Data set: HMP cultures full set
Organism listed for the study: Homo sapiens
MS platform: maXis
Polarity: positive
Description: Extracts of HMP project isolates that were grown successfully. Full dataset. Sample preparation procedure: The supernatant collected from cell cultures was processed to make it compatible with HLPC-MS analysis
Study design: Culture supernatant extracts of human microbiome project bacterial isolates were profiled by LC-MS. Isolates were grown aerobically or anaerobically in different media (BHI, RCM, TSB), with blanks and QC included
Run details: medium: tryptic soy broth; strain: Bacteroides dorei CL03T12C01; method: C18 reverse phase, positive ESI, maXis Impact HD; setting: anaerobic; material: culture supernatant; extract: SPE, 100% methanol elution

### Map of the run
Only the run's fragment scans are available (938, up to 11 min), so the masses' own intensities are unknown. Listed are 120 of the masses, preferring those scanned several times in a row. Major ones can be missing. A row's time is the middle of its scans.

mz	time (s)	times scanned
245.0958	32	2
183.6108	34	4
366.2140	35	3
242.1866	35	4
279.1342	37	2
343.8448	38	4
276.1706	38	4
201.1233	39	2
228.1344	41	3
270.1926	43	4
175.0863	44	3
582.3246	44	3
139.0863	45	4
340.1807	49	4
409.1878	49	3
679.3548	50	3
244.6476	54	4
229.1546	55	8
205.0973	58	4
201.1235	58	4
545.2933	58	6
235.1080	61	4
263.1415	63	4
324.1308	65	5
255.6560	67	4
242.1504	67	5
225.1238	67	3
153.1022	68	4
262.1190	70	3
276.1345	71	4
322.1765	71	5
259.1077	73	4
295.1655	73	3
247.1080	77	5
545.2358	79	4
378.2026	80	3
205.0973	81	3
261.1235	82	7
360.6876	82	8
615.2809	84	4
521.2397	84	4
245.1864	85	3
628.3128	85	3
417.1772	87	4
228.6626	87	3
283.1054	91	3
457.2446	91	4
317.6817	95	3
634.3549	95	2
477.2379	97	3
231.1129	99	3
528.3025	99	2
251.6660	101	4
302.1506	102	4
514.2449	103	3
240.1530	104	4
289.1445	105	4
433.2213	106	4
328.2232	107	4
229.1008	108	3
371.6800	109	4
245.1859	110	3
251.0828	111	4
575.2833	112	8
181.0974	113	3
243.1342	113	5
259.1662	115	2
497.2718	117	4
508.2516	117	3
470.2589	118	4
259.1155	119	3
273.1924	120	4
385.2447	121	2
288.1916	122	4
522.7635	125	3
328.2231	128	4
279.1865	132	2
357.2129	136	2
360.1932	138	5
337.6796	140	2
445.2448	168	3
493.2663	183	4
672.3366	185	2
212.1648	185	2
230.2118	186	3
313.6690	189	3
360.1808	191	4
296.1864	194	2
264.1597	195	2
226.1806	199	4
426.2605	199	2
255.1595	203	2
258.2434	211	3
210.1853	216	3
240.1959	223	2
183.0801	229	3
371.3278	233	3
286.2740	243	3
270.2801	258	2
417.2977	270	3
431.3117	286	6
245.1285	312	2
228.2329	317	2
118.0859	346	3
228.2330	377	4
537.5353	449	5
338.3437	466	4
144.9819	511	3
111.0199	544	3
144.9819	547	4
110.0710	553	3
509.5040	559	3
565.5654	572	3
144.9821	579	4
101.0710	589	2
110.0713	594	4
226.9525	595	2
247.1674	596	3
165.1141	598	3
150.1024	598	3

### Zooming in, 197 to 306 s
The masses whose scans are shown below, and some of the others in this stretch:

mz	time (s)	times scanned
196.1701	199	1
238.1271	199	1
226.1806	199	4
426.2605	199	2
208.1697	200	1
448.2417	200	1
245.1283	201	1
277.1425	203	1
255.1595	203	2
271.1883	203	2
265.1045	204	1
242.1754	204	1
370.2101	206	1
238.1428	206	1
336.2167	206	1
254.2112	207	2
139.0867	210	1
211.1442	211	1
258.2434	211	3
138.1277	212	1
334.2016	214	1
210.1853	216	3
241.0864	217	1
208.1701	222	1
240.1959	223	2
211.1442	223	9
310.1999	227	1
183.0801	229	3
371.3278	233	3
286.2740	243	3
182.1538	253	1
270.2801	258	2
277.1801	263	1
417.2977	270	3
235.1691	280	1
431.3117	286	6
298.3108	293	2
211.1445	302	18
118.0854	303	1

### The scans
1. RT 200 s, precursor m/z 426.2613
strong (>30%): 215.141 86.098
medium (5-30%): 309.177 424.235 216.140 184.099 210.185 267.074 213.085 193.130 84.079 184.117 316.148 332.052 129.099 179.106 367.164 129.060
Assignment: Ion formula probably C21H36N3O6+. A better scan would help confirm this. Confidence 0.77.

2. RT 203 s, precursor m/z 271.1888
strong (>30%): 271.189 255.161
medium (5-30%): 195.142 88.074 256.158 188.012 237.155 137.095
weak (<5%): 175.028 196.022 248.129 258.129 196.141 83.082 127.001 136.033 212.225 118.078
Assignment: Ion formula probably C15H27O4+. The call may need more than this one scan.

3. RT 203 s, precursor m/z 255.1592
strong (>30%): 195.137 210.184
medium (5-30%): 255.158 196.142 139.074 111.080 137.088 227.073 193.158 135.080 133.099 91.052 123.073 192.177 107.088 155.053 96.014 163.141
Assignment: C14H23O4+; most likely C14H22O4 as [M+H]+. No structure assigned. Confidence 0.75.

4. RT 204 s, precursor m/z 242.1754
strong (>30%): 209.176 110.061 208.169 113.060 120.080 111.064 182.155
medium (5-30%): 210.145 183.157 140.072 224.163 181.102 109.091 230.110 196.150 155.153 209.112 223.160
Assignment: The ion is C13H24NO3+.

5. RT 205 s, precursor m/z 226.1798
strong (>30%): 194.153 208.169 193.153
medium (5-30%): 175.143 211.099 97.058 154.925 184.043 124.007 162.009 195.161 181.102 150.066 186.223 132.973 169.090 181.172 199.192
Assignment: The ion is C13H24NO2+.

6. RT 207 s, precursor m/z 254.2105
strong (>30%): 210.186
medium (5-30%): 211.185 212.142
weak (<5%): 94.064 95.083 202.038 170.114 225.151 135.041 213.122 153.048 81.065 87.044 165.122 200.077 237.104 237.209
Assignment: Ion formula probably C15H28NO2+. Confidence 0.83.

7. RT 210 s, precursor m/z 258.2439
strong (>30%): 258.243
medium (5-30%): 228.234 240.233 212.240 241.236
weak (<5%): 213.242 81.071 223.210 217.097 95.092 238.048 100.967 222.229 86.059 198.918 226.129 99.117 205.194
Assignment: C15H32NO2+; most likely C15H31NO2 as [M+H]+. No structure assigned.

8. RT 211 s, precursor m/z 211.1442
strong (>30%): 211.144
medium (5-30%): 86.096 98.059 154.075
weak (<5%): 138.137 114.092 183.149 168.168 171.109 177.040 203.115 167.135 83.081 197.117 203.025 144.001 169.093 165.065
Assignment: Tentatively Cyclo(proline-leucine), CC(C)CC1NC(=O)C2CCCN2C1=O or a related isomer (C11H18N2O2, [M+H]+).

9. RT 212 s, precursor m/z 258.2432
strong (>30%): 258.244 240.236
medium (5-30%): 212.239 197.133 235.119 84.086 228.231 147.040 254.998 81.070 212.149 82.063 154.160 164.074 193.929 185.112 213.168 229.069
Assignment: C15H32NO2+; most likely C15H31NO2 as [M+H]+. No structure assigned.

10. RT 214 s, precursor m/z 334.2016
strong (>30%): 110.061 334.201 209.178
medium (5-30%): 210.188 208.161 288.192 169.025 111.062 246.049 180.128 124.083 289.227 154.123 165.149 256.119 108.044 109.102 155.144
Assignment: C19H28NO4+; most likely C19H27NO4 as [M+H]+. No structure assigned. Confidence 0.80.

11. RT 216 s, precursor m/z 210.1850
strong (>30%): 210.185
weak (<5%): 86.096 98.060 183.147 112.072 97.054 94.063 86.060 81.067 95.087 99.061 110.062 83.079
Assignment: C13H24NO+; most likely C13H23NO as [M+H]+. No structure assigned.

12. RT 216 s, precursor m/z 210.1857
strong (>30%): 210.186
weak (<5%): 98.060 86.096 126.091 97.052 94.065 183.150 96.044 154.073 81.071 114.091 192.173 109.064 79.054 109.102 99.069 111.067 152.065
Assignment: Ion formula probably C13H24NO+. Confidence 0.80.

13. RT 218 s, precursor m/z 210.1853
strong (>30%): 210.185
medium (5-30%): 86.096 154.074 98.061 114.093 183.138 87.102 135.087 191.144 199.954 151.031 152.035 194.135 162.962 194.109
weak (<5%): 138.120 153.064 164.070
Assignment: C13H24NO+; most likely C13H23NO as [M+H]+. No structure assigned.

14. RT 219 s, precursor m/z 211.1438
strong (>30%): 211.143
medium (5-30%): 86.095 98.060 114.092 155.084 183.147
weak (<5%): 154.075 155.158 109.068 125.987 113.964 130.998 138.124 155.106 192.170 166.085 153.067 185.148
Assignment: Tentatively Cyclo(proline-leucine), CC(C)CC1NC(=O)C2CCCN2C1=O or a related isomer (C11H18N2O2, [M+H]+).

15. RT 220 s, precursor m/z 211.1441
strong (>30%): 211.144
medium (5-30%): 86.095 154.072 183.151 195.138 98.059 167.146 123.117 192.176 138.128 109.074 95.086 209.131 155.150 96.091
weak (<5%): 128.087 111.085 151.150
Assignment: Tentatively Cyclo(proline-leucine), CC(C)CC1NC(=O)C2CCCN2C1=O or a related isomer (C11H18N2O2, [M+H]+).

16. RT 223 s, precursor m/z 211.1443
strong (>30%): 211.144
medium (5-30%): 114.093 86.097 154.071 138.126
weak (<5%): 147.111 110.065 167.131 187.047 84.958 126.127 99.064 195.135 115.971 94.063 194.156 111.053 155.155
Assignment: The ion is C11H19N2O2+.

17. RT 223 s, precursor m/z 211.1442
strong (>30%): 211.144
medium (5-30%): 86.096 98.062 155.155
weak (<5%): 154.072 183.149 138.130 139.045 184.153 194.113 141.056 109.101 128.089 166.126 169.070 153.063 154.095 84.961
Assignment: Tentatively Cyclo(proline-leucine), CC(C)CC1NC(=O)C2CCCN2C1=O or a related isomer (C11H18N2O2, [M+H]+).

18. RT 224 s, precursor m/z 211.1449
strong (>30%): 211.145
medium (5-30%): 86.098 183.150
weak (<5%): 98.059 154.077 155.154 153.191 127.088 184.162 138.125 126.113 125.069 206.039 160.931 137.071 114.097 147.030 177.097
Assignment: The ion is C11H19N2O2+. A better scan would help confirm this.

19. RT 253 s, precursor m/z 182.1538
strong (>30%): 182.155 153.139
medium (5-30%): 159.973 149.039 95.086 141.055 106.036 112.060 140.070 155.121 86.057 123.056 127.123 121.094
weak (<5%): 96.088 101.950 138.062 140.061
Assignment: Fragments with one fitting formula: 153.139 C9H17N2+, 127.123 C7H15N2+, 95.086 C7H11+.

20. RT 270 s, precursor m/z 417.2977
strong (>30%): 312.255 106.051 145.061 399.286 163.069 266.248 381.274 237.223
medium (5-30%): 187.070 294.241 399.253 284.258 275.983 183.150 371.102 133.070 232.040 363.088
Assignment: C21H41N2O6+; most likely C21H40N2O6 as [M+H]+. No structure assigned. Confidence 0.93. Likely class: Carboxylic acids and derivatives.
Chance of each structure for C21H40N2O6 [M+H]+:
  0.20 CCCCCCCCCCCCCC(O)CC(=O)NCC(=O)NC(CO)C(=O)O (in silico)
  0.04 CC(C)CCCCCCCCCCC(O)CC(=O)NCC(=O)NC(CO)C(=O)O (in silico)
  0.76 not listed

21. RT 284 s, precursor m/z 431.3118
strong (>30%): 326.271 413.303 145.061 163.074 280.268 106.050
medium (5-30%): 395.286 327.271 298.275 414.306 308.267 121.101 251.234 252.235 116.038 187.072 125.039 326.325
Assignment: C22H43N2O6+; most likely C22H42N2O6 as [M+H]+. No structure assigned. Confidence 0.96.
Chance of each structure for C22H42N2O6 [M+H]+:
  0.46 N-3-hydroxy-13-methyl-hexadecanoyl glycyl-serine, CC(C)CCCCCCCCCCCC(O)CC(=O)NCC(=O)NC(CO)C(=O)O
  0.04 CCCCCCCCCCCCCCC(O)CC(=O)NCC(=O)NC(CO)C(=O)O (in silico)
  0.50 not listed

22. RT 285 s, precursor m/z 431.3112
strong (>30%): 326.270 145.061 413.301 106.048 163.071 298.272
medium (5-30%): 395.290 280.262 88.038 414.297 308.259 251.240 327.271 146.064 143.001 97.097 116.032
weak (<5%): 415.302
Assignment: C22H43N2O6+; most likely C22H42N2O6 as [M+H]+. No structure assigned. Confidence 0.98.
Chance of each structure for C22H42N2O6 [M+H]+:
  0.46 N-3-hydroxy-13-methyl-hexadecanoyl glycyl-serine, CC(C)CCCCCCCCCCCC(O)CC(=O)NCC(=O)NC(CO)C(=O)O
  0.04 CCCCCCCCCCCCCCC(O)CC(=O)NCC(=O)NC(CO)C(=O)O (in silico)
  0.50 not listed

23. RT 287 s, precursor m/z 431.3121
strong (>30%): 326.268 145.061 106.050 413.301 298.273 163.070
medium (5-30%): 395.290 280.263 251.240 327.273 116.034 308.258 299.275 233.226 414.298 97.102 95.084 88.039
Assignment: C22H43N2O6+; most likely C22H42N2O6 as [M+H]+. No structure assigned. Confidence 0.99.
Chance of each structure for C22H42N2O6 [M+H]+:
  0.46 N-3-hydroxy-13-methyl-hexadecanoyl glycyl-serine, CC(C)CCCCCCCCCCCC(O)CC(=O)NCC(=O)NC(CO)C(=O)O
  0.04 CCCCCCCCCCCCCCC(O)CC(=O)NCC(=O)NC(CO)C(=O)O (in silico)
  0.50 not listed

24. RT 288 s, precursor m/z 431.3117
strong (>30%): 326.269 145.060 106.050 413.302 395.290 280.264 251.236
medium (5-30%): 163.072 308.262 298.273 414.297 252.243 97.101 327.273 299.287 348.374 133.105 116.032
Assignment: C22H43N2O6+; most likely C22H42N2O6 as [M+H]+. No structure assigned. Confidence 0.96.
Chance of each structure for C22H42N2O6 [M+H]+:
  0.46 N-3-hydroxy-13-methyl-hexadecanoyl glycyl-serine, CC(C)CCCCCCCCCCCC(O)CC(=O)NCC(=O)NC(CO)C(=O)O
  0.04 CCCCCCCCCCCCCCC(O)CC(=O)NCC(=O)NC(CO)C(=O)O (in silico)
  0.50 not listed

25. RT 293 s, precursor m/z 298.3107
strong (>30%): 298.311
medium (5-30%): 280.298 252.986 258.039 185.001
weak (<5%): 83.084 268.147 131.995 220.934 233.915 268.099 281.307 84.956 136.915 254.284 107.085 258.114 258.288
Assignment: C19H40NO+; most likely C19H39NO as [M+H]+. No structure assigned.

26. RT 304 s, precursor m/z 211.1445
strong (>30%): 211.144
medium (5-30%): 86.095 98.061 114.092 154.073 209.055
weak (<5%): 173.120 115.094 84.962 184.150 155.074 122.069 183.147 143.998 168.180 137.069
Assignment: The ion is C11H19N2O2+. Confidence 0.97.
Chance of each structure for C11H18N2O2 [M+H]+:
  0.14 CCCCC1NC(=O)C2CCCN2C1=O
  0.13 Cyclo(proline-leucine), CC(C)CC1NC(=O)C2CCCN2C1=O
  0.73 not listed

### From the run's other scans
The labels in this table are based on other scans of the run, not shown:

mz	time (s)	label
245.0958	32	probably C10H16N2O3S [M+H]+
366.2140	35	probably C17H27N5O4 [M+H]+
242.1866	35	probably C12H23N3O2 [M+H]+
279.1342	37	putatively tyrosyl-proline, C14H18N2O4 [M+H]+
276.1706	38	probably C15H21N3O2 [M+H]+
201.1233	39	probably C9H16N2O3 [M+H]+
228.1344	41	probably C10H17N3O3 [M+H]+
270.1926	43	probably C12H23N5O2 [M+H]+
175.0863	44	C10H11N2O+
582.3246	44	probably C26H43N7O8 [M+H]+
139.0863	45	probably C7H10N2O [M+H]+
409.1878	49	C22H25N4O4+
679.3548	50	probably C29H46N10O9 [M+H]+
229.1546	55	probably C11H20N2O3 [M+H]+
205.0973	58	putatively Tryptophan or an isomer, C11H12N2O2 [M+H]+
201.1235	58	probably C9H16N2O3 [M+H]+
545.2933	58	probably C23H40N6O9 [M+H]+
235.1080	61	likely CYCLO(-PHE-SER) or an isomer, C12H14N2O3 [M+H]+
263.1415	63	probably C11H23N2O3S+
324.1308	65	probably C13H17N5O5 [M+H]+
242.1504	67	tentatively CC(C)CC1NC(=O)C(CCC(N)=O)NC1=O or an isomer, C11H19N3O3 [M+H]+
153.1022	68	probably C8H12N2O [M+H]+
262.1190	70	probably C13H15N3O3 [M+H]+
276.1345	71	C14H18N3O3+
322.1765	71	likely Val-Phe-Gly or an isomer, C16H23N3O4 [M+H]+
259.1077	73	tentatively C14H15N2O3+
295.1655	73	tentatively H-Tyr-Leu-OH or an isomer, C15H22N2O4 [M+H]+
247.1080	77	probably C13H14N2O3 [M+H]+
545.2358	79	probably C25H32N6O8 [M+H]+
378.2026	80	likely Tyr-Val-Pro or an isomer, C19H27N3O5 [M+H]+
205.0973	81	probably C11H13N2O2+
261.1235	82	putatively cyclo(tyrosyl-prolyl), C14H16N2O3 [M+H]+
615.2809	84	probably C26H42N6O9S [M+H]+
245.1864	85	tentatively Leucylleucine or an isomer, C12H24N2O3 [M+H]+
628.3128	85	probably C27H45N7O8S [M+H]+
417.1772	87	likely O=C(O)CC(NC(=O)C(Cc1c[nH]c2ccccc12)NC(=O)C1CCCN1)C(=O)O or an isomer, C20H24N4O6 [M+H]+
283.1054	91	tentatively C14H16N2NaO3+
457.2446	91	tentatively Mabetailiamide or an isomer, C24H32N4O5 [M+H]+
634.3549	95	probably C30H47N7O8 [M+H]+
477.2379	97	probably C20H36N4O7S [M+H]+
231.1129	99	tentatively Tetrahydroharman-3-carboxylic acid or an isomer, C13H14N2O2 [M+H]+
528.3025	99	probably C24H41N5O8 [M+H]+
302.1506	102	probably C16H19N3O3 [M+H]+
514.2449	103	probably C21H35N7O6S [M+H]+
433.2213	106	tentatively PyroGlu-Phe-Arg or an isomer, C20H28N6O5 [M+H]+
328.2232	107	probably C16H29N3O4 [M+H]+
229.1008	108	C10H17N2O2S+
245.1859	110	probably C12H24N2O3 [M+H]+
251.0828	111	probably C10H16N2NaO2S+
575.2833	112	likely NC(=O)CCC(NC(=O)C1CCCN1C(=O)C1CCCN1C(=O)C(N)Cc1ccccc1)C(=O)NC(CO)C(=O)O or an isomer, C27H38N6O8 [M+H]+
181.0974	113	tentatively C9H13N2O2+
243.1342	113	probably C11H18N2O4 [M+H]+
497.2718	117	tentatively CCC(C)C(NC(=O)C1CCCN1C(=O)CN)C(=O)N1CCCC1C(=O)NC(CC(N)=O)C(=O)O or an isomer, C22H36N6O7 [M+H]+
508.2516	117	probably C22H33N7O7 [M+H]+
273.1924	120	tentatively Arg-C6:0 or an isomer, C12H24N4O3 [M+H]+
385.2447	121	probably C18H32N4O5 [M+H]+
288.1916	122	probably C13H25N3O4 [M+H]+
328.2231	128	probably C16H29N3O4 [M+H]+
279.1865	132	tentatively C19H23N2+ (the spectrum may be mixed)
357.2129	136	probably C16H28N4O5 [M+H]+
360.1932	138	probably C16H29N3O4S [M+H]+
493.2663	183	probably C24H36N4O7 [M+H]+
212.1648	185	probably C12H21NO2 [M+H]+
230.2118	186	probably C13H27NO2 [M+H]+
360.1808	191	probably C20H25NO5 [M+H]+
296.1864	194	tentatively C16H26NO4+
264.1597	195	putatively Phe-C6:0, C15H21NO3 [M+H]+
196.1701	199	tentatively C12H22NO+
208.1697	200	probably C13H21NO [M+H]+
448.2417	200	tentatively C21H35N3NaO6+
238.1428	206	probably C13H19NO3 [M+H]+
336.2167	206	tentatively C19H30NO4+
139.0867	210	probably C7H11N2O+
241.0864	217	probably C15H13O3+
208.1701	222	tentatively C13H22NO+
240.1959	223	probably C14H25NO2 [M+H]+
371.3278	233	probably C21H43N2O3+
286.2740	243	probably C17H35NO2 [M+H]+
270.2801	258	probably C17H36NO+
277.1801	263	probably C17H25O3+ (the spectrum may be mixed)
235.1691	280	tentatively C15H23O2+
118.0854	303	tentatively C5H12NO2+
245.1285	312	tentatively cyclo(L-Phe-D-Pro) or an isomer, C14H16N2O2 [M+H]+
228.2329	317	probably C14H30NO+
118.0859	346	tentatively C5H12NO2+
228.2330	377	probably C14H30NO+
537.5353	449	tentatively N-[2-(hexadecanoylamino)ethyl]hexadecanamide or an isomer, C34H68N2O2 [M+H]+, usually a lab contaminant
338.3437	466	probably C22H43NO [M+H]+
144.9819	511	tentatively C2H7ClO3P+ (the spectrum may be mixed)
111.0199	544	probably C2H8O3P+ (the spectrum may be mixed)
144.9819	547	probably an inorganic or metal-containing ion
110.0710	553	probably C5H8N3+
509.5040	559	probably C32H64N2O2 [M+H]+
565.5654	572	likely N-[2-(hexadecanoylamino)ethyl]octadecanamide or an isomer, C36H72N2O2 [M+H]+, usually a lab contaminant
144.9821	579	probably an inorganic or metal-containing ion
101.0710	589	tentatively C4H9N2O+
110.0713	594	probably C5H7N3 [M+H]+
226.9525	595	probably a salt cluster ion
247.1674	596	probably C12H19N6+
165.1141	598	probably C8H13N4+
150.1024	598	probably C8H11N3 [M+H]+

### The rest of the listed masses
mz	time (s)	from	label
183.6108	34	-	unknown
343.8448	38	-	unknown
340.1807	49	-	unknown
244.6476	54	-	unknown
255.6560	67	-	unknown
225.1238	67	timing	probably [M+H-NH3]+ of the molecule that gives 242.1504 (tentatively CC(C)CC1NC(=O)C(CCC(N)=O)NC1=O or an isomer)
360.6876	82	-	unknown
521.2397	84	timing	probably [2M+H]+ of the molecule that gives 261.1235 (putatively cyclo(tyrosyl-prolyl))
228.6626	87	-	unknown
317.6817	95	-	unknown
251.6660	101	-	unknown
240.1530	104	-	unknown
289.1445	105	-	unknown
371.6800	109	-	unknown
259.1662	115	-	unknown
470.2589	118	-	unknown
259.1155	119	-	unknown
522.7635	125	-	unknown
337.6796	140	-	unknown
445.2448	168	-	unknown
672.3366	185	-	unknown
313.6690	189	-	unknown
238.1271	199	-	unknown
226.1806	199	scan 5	probably C13H24NO2+
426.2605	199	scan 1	tentatively C21H36N3O6+
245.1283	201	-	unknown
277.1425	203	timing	probably [M+Na]+ of the molecule that gives 255.1595 (C14H22O4)
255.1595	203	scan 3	probably C14H22O4 [M+H]+
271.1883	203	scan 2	tentatively C15H27O4+
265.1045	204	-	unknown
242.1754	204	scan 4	probably C13H24NO3+
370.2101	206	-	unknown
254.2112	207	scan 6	tentatively C15H28NO2+
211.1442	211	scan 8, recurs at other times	tentatively Cyclo(proline-leucine) or an isomer, C11H18N2O2 [M+H]+ (perhaps background, or a peak's tail)
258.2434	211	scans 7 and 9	probably C15H31NO2 [M+H]+
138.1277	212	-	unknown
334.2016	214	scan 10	probably C19H27NO4 [M+H]+
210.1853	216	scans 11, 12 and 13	probably C13H23NO [M+H]+
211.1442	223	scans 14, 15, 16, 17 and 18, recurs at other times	tentatively Cyclo(proline-leucine) or an isomer, C11H18N2O2 [M+H]+ (perhaps background, or a peak's tail)
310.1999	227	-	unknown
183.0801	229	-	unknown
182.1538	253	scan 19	unknown
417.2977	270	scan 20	probably C21H40N2O6 [M+H]+
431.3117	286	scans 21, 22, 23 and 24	probably C22H42N2O6 [M+H]+
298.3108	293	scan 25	probably C19H39NO [M+H]+
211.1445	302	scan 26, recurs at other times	C11H19N2O2+ (perhaps background, or a peak's tail)

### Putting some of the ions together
- At 67 s, 2 masses probably come from one molecule, tentatively CC(C)CC1NC(=O)C(CCC(N)=O)NC1=O or an isomer (C11H19N3O3): 242.1504 [M+H]+ and 225.1238 [M+H-NH3]+.
- At 82 s, 2 masses probably come from one molecule, putatively cyclo(tyrosyl-prolyl) (C14H16N2O3): 261.1235 [M+H]+ and 521.2397 [2M+H]+.
- At 203 s, 2 masses probably come from one molecule, C14H22O4: 255.1595 [M+H]+ and 277.1425 [M+Na]+.